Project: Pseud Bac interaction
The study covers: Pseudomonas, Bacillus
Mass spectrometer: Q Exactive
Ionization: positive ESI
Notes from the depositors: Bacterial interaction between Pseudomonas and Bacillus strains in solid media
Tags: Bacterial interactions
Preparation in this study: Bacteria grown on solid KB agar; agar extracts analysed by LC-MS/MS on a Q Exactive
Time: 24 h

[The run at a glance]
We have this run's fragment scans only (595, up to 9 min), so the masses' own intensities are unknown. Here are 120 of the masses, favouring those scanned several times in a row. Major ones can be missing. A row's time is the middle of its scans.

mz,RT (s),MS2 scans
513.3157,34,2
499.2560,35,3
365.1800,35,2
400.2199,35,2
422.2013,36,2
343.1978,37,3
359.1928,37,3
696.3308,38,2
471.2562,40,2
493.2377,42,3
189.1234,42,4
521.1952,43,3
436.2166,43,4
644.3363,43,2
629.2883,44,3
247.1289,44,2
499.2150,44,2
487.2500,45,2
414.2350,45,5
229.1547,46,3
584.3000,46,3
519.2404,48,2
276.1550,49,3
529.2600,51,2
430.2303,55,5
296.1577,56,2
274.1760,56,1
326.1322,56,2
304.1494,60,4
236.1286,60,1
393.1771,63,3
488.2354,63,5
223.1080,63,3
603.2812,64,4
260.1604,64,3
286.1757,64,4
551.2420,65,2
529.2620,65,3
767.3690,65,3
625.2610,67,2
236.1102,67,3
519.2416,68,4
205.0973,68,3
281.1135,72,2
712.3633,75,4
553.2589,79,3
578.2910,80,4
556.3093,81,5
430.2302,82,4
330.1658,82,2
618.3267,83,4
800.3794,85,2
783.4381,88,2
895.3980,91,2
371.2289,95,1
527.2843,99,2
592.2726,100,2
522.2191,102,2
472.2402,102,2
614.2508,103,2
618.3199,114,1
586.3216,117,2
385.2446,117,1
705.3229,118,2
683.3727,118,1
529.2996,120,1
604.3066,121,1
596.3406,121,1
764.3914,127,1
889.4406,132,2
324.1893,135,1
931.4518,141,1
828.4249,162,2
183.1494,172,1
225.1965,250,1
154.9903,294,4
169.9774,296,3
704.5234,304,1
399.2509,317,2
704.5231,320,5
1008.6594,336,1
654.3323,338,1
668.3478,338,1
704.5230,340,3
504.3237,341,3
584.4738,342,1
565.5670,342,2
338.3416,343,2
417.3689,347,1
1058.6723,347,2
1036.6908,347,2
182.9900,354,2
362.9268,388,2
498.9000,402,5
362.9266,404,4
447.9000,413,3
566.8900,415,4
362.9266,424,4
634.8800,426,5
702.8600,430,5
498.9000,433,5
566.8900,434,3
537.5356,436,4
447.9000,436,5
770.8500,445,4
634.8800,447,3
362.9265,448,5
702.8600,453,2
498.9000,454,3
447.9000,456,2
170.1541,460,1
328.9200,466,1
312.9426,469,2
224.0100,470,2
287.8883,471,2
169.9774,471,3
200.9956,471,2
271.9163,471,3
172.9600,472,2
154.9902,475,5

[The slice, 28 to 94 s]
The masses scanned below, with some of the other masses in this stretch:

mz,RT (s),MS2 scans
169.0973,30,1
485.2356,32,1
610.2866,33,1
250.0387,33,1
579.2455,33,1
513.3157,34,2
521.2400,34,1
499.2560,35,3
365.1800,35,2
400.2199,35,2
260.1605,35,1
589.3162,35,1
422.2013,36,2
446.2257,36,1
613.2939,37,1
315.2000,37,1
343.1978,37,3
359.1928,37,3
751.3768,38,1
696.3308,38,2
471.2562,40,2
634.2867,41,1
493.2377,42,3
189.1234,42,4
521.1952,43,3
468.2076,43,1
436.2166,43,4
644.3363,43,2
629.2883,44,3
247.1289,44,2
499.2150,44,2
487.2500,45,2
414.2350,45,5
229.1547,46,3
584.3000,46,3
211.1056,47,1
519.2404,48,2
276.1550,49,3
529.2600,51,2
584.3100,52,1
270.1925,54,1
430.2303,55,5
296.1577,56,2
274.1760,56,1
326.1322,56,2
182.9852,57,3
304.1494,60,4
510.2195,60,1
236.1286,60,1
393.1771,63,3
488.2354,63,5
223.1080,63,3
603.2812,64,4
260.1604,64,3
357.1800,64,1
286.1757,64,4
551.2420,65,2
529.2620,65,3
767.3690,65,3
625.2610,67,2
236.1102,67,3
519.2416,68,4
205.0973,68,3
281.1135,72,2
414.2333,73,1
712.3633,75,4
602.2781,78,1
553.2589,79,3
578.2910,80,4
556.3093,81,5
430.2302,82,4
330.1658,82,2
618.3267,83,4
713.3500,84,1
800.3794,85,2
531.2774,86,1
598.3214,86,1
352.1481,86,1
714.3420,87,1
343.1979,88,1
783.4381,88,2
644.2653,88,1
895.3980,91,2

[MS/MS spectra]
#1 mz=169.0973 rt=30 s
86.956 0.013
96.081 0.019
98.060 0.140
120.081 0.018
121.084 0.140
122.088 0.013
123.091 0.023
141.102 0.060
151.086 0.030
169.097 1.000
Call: Neutral losses: H2O to 151.086, CO to 141.102, CH2O2 to 123.091. Ion formula C8H13N2O2+; adduct and structure open. Estimated probability 1.00.

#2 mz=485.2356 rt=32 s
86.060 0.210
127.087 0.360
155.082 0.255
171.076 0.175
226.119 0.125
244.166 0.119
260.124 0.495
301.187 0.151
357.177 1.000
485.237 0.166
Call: Likely formula C20H32N6O8 ([M+H]+, ion C20H33N6O8+). Estimated probability 0.74.

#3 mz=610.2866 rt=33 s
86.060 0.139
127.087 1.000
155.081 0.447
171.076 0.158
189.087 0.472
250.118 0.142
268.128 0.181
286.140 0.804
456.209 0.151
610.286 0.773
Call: [M+H]+ of C26H39N7O10; a weak lead is NCC(=O)N1CCCC1C(=O)N1CC(O)CC1C(=O)NCC(=O)N1CCCC1C(=O)N1CC(O)CC1C(=O)NCC(=O)O or something close to it. Estimated probability 0.62.

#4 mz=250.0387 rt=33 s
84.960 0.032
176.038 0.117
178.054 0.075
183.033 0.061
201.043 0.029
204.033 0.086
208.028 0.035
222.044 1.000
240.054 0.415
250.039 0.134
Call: Reads as calcium adduct ion (CaC10H12NO4+). Estimated probability 0.94.

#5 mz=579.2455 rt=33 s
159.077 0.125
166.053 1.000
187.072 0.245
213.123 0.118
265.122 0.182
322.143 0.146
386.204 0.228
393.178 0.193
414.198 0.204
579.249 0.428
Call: Likely formula C22H38N6O10S ([M+H]+, ion C22H39N6O10S+). Estimated probability 0.81.

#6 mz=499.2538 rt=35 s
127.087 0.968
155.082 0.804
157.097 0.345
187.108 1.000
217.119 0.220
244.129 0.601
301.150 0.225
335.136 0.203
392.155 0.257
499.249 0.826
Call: Tentative composition C21H35N6O8+. This scan alone may not settle the call. Estimated probability 0.73.

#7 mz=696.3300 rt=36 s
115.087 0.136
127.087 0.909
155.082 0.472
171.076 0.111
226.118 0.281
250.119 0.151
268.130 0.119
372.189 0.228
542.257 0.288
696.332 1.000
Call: Likely formula C29H45N9O11 ([M+H]+, ion C29H46N9O11+). Estimated probability 0.85.
Structure candidates for C29H45N9O11 [M+H]+, most likely first: CC(NC(=O)CNC(=O)C(CCC(N)=O)NC(=O)C1CCCN1C(=O)CNC(=O)C1CC(O)CN1C(=O)C1CCCN1C(=O)CN)C(=O)O (in silico), p=0.21; none of these, p=0.79

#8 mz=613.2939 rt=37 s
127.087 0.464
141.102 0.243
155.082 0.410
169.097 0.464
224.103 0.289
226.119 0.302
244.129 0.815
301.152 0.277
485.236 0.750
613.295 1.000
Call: Likely formula C25H40N8O10 ([M+H]+, ion C25H41N8O10+). Estimated probability 0.84.

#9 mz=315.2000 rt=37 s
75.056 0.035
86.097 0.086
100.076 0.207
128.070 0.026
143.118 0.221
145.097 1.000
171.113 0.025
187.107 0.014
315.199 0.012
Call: Tentative composition C14H27N4O4+. Estimated probability 0.71.

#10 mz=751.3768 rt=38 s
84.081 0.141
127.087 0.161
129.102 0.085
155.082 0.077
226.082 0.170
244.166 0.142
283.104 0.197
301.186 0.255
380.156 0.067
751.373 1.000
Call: Likely formula C32H50N10O11 ([M+H]+, ion C32H51N10O11+). Estimated probability 0.71.

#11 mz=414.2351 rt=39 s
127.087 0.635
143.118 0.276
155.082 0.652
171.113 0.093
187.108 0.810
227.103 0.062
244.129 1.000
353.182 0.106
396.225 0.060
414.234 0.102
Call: Likely CC(N)C(=O)NC(C(=O)NCC(=O)N1CCCC1C(=O)NC(C)C(=O)O)C(C)C or a close isomer (C18H31N5O6, [M+H]+). Estimated probability 0.73.

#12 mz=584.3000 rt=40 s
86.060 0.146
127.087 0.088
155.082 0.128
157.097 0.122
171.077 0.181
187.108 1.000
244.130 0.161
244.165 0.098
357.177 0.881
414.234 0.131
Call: Fragments with one fitting formula: 171.077 C7H11N2O3+, 157.097 C7H13N2O2+, 155.082 C7H11N2O2+, 127.087 C6H11N2O+, 86.060 C4H8NO+.

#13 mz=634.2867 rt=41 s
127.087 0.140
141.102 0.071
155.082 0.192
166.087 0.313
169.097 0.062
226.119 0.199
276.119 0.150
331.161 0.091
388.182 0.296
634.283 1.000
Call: Fragments with one fitting formula: 169.097 C8H13N2O2+, 166.087 C9H12NO2+, 155.082 C7H11N2O2+, 127.087 C6H11N2O+.

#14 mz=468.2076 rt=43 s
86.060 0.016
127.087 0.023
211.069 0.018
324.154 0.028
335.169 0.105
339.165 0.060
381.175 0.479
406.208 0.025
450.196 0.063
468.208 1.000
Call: Neutral losses: H2O to 450.196, C5H7NO3 to 339.165. Likely formula C18H31N5O8 ([M+Na]+, ion C18H31N5NaO8+). Another ion of the same compound would help confirm this. Estimated probability 0.72.

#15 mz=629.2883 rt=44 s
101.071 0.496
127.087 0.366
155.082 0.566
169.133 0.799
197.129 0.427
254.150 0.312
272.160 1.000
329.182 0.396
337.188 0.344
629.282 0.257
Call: Likely formula C25H40N8O11 ([M+H]+, ion C25H41N8O11+). Estimated probability 0.82.
Structure candidates for C25H40N8O11 [M+H]+, most likely first: CC(C)C(NC(=O)C1CCCN1C(=O)CNC(=O)C(CCC(N)=O)NC(=O)C(CC(=O)O)NC(=O)CN)C(=O)NCC(=O)O (in silico), p=0.17; none of these, p=0.83

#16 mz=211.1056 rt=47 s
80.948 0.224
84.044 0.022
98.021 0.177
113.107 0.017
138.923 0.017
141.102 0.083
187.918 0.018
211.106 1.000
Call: Tentative composition C8H16N2NaO3+. Estimated probability 0.64. Likely class: Carboxylic acids and derivatives.

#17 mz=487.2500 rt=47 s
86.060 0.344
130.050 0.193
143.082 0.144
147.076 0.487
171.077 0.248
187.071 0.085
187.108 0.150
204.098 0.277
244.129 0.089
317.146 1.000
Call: Fragments with one fitting formula: 171.077 C7H11N2O3+, 147.076 C5H11N2O3+, 130.050 C5H8NO3+, 86.060 C4H8NO+.

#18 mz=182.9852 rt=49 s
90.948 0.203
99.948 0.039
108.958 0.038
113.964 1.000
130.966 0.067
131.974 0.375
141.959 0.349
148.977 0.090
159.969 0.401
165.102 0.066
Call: Reads as iron adduct ion (FeC5H7N2O2+). Estimated probability 0.91.

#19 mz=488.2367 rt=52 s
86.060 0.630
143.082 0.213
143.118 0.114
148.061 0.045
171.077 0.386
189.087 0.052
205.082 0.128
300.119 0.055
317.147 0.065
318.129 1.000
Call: [M+H]+ of C20H33N5O9; a weak lead is CC(C)CC(NC(=O)CN)C(=O)N1CC(O)CC1C(=O)NCC(=O)NC(CCC(=O)O)C(=O)O or something close to it. Estimated probability 0.52.
Structure candidates for C20H33N5O9 [M+H]+, most likely first: CC(C)CC(NC(=O)CN)C(=O)N1CC(O)CC1C(=O)NCC(=O)NC(CCC(=O)O)C(=O)O, p=0.41; CCC(C)C(NC(=O)CN)C(=O)N1CC(O)CC1C(=O)NCC(=O)NC(CCC(=O)O)C(=O)O (in silico), p=0.04; none of these, p=0.55

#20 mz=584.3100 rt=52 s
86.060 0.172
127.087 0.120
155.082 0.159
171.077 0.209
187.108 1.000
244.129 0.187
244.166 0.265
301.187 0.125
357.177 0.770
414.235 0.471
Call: Fragments with one fitting formula: 171.077 C7H11N2O3+, 155.082 C7H11N2O2+, 127.087 C6H11N2O+, 86.060 C4H8NO+.

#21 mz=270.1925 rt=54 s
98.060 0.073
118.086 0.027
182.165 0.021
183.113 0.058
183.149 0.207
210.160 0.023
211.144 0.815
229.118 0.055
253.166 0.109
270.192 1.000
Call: Neutral losses: NH3 to 253.166. [M+H]+ of C12H23N5O2; a weak lead is cyclo(L-Leu-Arg), CC(C)CC1NC(=O)C(CCCNC(=N)N)NC1=O or something close to it. Estimated probability 0.50. Likely class: Carboxylic acids and derivatives.
Structure candidates for C12H23N5O2 [M+H]+, most likely first: cyclo(L-Leu-Arg), CC(C)CC1NC(=O)C(CCCNC(=N)N)NC1=O, p=0.42; CCC(C)C1NC(=O)C(CCCNC(=N)N)NC1=O (in silico), p=0.08; none of these, p=0.50

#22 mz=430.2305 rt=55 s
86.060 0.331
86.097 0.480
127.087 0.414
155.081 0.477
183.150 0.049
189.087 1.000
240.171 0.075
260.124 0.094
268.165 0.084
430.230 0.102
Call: Likely formula C18H31N5O7 ([M+H]+, ion C18H32N5O7+). Estimated probability 0.76.
Structure candidates for C18H31N5O7 [M+H]+, most likely first: CC(C)CC(NC(=O)C1CCCN1C(=O)CN)C(=O)NCC(=O)NC(CO)C(=O)O, p=0.07; CCC(C)C(NC(=O)C1CCCN1C(=O)CN)C(=O)NCC(=O)NC(CO)C(=O)O, p=0.04; none of these, p=0.89

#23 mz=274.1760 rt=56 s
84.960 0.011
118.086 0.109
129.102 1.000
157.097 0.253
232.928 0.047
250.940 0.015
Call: [M+H]+ of C12H23N3O4; a weak lead is Gly-Val-Val, CC(C)C(NC(=O)C(NC(=O)CN)C(C)C)C(=O)O or something close to it. Estimated probability 0.63.

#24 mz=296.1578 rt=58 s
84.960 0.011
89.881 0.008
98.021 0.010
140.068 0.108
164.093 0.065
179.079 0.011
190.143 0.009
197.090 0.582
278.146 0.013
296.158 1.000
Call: Elutes with scan 23, and together they fit one molecule, C12H23N3O4, as [M+H]+ there and [M+Na]+ here. The ion is then C12H23N3NaO4+.
Structure candidates for C12H23N3O4 [M+Na]+, most likely first: Gly-Val-Val, CC(C)C(NC(=O)C(NC(=O)CN)C(C)C)C(=O)O, p=0.10; Val-Gly-Val, CC(C)C(N)C(=O)NCC(=O)NC(C(=O)O)C(C)C, p=0.07; none of these, p=0.83

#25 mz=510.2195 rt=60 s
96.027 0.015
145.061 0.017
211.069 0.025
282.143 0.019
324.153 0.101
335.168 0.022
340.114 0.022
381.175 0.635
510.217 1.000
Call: Likely formula C20H33N5O9 ([M+Na]+, ion C20H33N5NaO9+). Another ion of the same compound would help confirm this. Estimated probability 0.71.

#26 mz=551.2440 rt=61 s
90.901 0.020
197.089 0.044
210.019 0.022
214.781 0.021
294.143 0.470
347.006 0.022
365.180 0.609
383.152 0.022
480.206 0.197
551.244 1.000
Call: Tentative composition C22H36N6NaO9+. Estimated probability 0.52.

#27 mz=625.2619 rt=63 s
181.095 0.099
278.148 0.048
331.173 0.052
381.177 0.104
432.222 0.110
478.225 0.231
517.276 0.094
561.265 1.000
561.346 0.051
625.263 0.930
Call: Tentative composition C25H42N6NaO9S+. Another ion of the same compound would help confirm this. Estimated probability 0.82.

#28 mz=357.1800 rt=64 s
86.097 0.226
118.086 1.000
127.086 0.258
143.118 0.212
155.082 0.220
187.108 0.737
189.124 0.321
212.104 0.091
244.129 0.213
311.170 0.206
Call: Fragments with one fitting formula: 155.082 C7H11N2O2+, 143.118 C7H15N2O+, 118.086 C5H12NO2+, 86.097 C5H12N+. Possible markers: 86.097 (leucine or isoleucine immonium). Candidate ion formulas, none certain: C20H25N2O4+ 0.23.

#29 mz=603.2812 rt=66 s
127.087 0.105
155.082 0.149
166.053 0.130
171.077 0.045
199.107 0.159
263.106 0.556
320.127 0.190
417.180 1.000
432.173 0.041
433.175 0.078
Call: Likely formula C25H42N6O9S ([M+H]+, ion C25H43N6O9S+). Estimated probability 0.75. Likely class: Polypeptides.

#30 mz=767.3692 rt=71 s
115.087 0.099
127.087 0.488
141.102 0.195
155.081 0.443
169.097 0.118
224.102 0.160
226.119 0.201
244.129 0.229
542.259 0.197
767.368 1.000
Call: Tentative composition C32H51N10O12+. Estimated probability 0.71.
Structure candidates for C32H50N10O12 [M+H]+, most likely first: CC(NC(=O)C1CCCN1C(=O)CN)C(=O)NCC(=O)N1CCCC1C(=O)NC(CO)C(=O)NCC(=O)N1CCCC1C(=O)NC(C)C(=O)NCC(=O)O (in silico), p=0.12; none of these, p=0.88

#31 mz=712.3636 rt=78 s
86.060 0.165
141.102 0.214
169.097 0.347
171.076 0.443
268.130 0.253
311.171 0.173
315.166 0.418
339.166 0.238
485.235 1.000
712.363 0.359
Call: Fragments with one fitting formula: 171.076 C7H11N2O3+, 141.102 C7H13N2O+, 86.060 C4H8NO+.

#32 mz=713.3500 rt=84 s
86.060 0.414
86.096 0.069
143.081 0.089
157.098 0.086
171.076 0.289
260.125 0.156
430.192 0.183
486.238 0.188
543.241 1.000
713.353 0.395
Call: Fragments with one fitting formula: 171.076 C7H11N2O3+, 143.081 C6H11N2O2+, 86.096 C5H12N+, 86.060 C4H8NO+. Candidate ion formulas, none certain: C34H53N2O14+ 0.14.

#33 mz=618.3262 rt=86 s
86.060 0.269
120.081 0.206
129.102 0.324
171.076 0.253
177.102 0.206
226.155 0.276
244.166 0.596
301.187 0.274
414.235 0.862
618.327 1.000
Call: Likely NCCCCC(NC(=O)C1CCCN1C(=O)CNC(=O)C1CC(O)CN1C(=O)C(Cc1ccccc1)NC(=O)CN)C(=O)O or a close isomer (C29H43N7O8, [M+H]+). Estimated probability 0.75. Likely class: Carboxylic acids and derivatives.

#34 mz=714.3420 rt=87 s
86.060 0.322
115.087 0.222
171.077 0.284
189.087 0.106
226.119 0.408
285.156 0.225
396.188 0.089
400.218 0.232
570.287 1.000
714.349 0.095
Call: Tentative composition C29H48N9O12+. Estimated probability 0.52.

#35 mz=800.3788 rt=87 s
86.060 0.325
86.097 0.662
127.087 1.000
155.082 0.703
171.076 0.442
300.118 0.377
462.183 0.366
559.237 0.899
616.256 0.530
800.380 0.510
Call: Likely formula C33H53N9O14 ([M+H]+, ion C33H54N9O14+). Estimated probability 0.78.

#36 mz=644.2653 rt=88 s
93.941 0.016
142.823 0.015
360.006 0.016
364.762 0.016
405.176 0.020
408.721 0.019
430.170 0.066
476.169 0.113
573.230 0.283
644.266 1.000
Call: Likely formula C27H39N7O10 ([M+Na]+, ion C27H39N7NaO10+). Estimated probability 0.88. Likely class: Polypeptides. Another ion of the same compound would help confirm this.

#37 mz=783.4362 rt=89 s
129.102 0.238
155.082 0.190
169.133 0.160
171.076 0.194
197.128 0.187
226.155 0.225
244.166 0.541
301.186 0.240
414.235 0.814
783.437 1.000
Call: Tentative composition C34H59N10O11+. Estimated probability 0.50.

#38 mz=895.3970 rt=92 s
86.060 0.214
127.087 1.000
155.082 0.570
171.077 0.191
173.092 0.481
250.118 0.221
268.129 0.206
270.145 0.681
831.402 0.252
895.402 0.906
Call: [M+H]+ of C38H58N10O13S; a weak lead is CSCCC(NC(=O)C1CCCN1C(=O)CNC(=O)C1CC(O)CN1C(=O)C1CCCN1C(=O)CNC(=O)C1CC(O)CN1C(=O)C1CCCN1C(=O)CN)C(=O)NCC(=O)O or something close to it. Estimated probability 0.51.

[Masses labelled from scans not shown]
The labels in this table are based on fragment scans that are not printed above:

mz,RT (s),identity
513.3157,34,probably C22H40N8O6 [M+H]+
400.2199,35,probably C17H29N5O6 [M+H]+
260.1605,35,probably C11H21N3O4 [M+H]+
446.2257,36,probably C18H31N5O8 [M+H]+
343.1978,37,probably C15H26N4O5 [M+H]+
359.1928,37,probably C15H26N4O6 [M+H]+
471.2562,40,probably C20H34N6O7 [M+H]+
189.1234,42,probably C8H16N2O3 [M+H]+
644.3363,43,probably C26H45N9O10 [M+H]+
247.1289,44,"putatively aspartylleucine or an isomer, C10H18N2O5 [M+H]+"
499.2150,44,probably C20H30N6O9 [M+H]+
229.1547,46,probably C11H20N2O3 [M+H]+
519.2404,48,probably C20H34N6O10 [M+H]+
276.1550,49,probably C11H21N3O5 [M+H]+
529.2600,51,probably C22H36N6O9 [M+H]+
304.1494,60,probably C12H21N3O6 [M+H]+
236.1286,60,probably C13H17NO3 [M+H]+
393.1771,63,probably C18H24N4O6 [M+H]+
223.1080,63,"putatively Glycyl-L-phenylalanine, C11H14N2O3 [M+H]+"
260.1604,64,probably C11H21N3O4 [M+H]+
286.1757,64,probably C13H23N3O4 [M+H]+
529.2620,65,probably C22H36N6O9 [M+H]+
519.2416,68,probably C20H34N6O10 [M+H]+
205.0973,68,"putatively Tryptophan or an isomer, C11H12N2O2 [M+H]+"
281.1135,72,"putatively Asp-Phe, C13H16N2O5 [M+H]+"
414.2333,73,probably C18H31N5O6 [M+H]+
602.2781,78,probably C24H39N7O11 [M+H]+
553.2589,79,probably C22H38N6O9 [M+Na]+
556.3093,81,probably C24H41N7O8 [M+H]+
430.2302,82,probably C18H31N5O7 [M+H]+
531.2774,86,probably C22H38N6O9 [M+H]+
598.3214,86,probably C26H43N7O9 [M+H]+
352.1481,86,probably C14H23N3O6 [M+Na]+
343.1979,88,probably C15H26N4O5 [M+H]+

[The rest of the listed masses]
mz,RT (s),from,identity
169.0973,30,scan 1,C8H13N2O2+
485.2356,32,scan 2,probably C20H32N6O8 [M+H]+
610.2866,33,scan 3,"tentatively NCC(=O)N1CCCC1C(=O)N1CC(O)CC1C(=O)NCC(=O)N1CCCC1C(=O)N1CC(O)CC1C(=O)NCC(=O)O or an isomer, C26H39N7O10 [M+H]+"
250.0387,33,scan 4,probably a calcium adduct ion
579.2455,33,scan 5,probably C22H38N6O10S [M+H]+
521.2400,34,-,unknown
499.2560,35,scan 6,tentatively C21H35N6O8+
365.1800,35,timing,probably [M+Na]+ of the molecule that gives 343.1978 (C15H26N4O5)
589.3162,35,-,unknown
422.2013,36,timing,probably [M+Na]+ of the molecule that gives 400.2199 (C17H29N5O6)
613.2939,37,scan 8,probably C25H40N8O10 [M+H]+
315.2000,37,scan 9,tentatively C14H27N4O4+
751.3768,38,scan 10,probably C32H50N10O11 [M+H]+
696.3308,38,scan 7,probably C29H45N9O11 [M+H]+
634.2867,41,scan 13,unknown
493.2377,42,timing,probably [M+Na]+ of the molecule that gives 471.2562 (C20H34N6O7)
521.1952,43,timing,probably [M+Na]+ of the molecule that gives 499.2150 (C20H30N6O9)
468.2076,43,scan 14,probably C18H31N5O8 [M+Na]+
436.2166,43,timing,probably [M+Na]+ of the molecule that gives 414.2350 (C18H31N5O6)
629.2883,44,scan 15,probably C25H40N8O11 [M+H]+
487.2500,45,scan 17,unknown
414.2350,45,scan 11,"likely CC(N)C(=O)NC(C(=O)NCC(=O)N1CCCC1C(=O)NC(C)C(=O)O)C(C)C or an isomer, C18H31N5O6 [M+H]+"
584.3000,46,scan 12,unknown
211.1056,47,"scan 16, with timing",probably [M+Na]+ of the molecule that gives 189.1234 (C8H16N2O3)
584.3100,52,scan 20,unknown
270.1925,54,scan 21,"tentatively cyclo(L-Leu-Arg) or an isomer, C12H23N5O2 [M+H]+"
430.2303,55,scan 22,probably C18H31N5O7 [M+H]+
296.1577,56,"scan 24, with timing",probably [M+Na]+ of the molecule that gives 274.1760 (tentatively Gly-Val-Val or an isomer)
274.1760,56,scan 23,"tentatively Gly-Val-Val or an isomer, C12H23N3O4 [M+H]+"
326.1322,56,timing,probably [M+Na]+ of the molecule that gives 304.1494 (C12H21N3O6)
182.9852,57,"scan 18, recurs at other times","probably an iron adduct ion (perhaps background, or a peak's tail)"
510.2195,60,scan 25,probably C20H33N5O9 [M+Na]+
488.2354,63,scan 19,"tentatively CC(C)CC(NC(=O)CN)C(=O)N1CC(O)CC1C(=O)NCC(=O)NC(CCC(=O)O)C(=O)O or an isomer, C20H33N5O9 [M+H]+"
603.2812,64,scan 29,probably C25H42N6O9S [M+H]+
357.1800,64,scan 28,unknown
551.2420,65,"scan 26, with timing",probably [M+Na]+ of the molecule that gives 529.2620 (C22H36N6O9)
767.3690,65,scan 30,tentatively C32H51N10O12+
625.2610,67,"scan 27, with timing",probably [M+Na]+ of the molecule that gives 603.2812 (C25H42N6O9S)
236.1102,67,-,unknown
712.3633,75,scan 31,unknown
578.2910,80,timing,probably [M+Na]+ of the molecule that gives 556.3093 (C24H41N7O8)
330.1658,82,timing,probably [M+H]+ of the molecule that gives 352.1481 (C14H23N3O6)
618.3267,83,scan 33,"likely NCCCCC(NC(=O)C1CCCN1C(=O)CNC(=O)C1CC(O)CN1C(=O)C(Cc1ccccc1)NC(=O)CN)C(=O)O or an isomer, C29H43N7O8 [M+H]+"
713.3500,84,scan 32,unknown
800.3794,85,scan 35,probably C33H53N9O14 [M+H]+
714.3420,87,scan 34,tentatively C29H48N9O12+
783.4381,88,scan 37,tentatively C34H59N10O11+
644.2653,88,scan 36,probably C27H39N7O10 [M+Na]+
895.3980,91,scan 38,"tentatively CSCCC(NC(=O)C1CCCN1C(=O)CNC(=O)C1CC(O)CN1C(=O)C1CCCN1C(=O)CNC(=O)C1CC(O)CN1C(=O)C1CCCN1C(=O)CN)C(=O)NCC(=O)O or an isomer, C38H58N10O13S [M+H]+"

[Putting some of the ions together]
- At 35 s, 2 masses probably come from one molecule, C17H29N5O6: 400.2199 [M+H]+ and 422.2013 [M+Na]+.
- At 37 s, 2 masses probably come from one molecule, C15H26N4O5: 343.1978 [M+H]+ and 365.1800 [M+Na]+.
- At 40 s, 2 masses probably come from one molecule, C20H34N6O7: 471.2562 [M+H]+ and 493.2377 [M+Na]+.
- At 42 s, 2 masses probably come from one molecule, C8H16N2O3: 189.1234 [M+H]+ and 211.1056 [M+Na]+.
- At 44 s, 2 masses probably come from one molecule, C20H30N6O9: 499.2150 [M+H]+ and 521.1952 [M+Na]+.
- At 45 s, 2 masses probably come from one molecule, likely CC(N)C(=O)NC(C(=O)NCC(=O)N1CCCC1C(=O)NC(C)C(=O)O)C(C)C or an isomer (C18H31N5O6): 414.2350 [M+H]+ and 436.2166 [M+Na]+.
- At 56 s, 2 masses probably come from one molecule, tentatively Gly-Val-Val or an isomer (C12H23N3O4): 274.1760 [M+H]+ and 296.1577 [M+Na]+.
- At 60 s, 2 masses probably come from one molecule, C12H21N3O6: 304.1494 [M+H]+ and 326.1322 [M+Na]+.
- At 64 s, 2 masses probably come from one molecule, C25H42N6O9S: 603.2812 [M+H]+ and 625.2610 [M+Na]+.
- At 65 s, 2 masses probably come from one molecule, C22H36N6O9: 529.2620 [M+H]+ and 551.2420 [M+Na]+.
- At 81 s, 2 masses probably come from one molecule, C24H41N7O8: 556.3093 [M+H]+ and 578.2910 [M+Na]+.
- At 86 s, 2 masses probably come from one molecule, C14H23N3O6: 352.1481 [M+Na]+ and 330.1658 [M+H]+.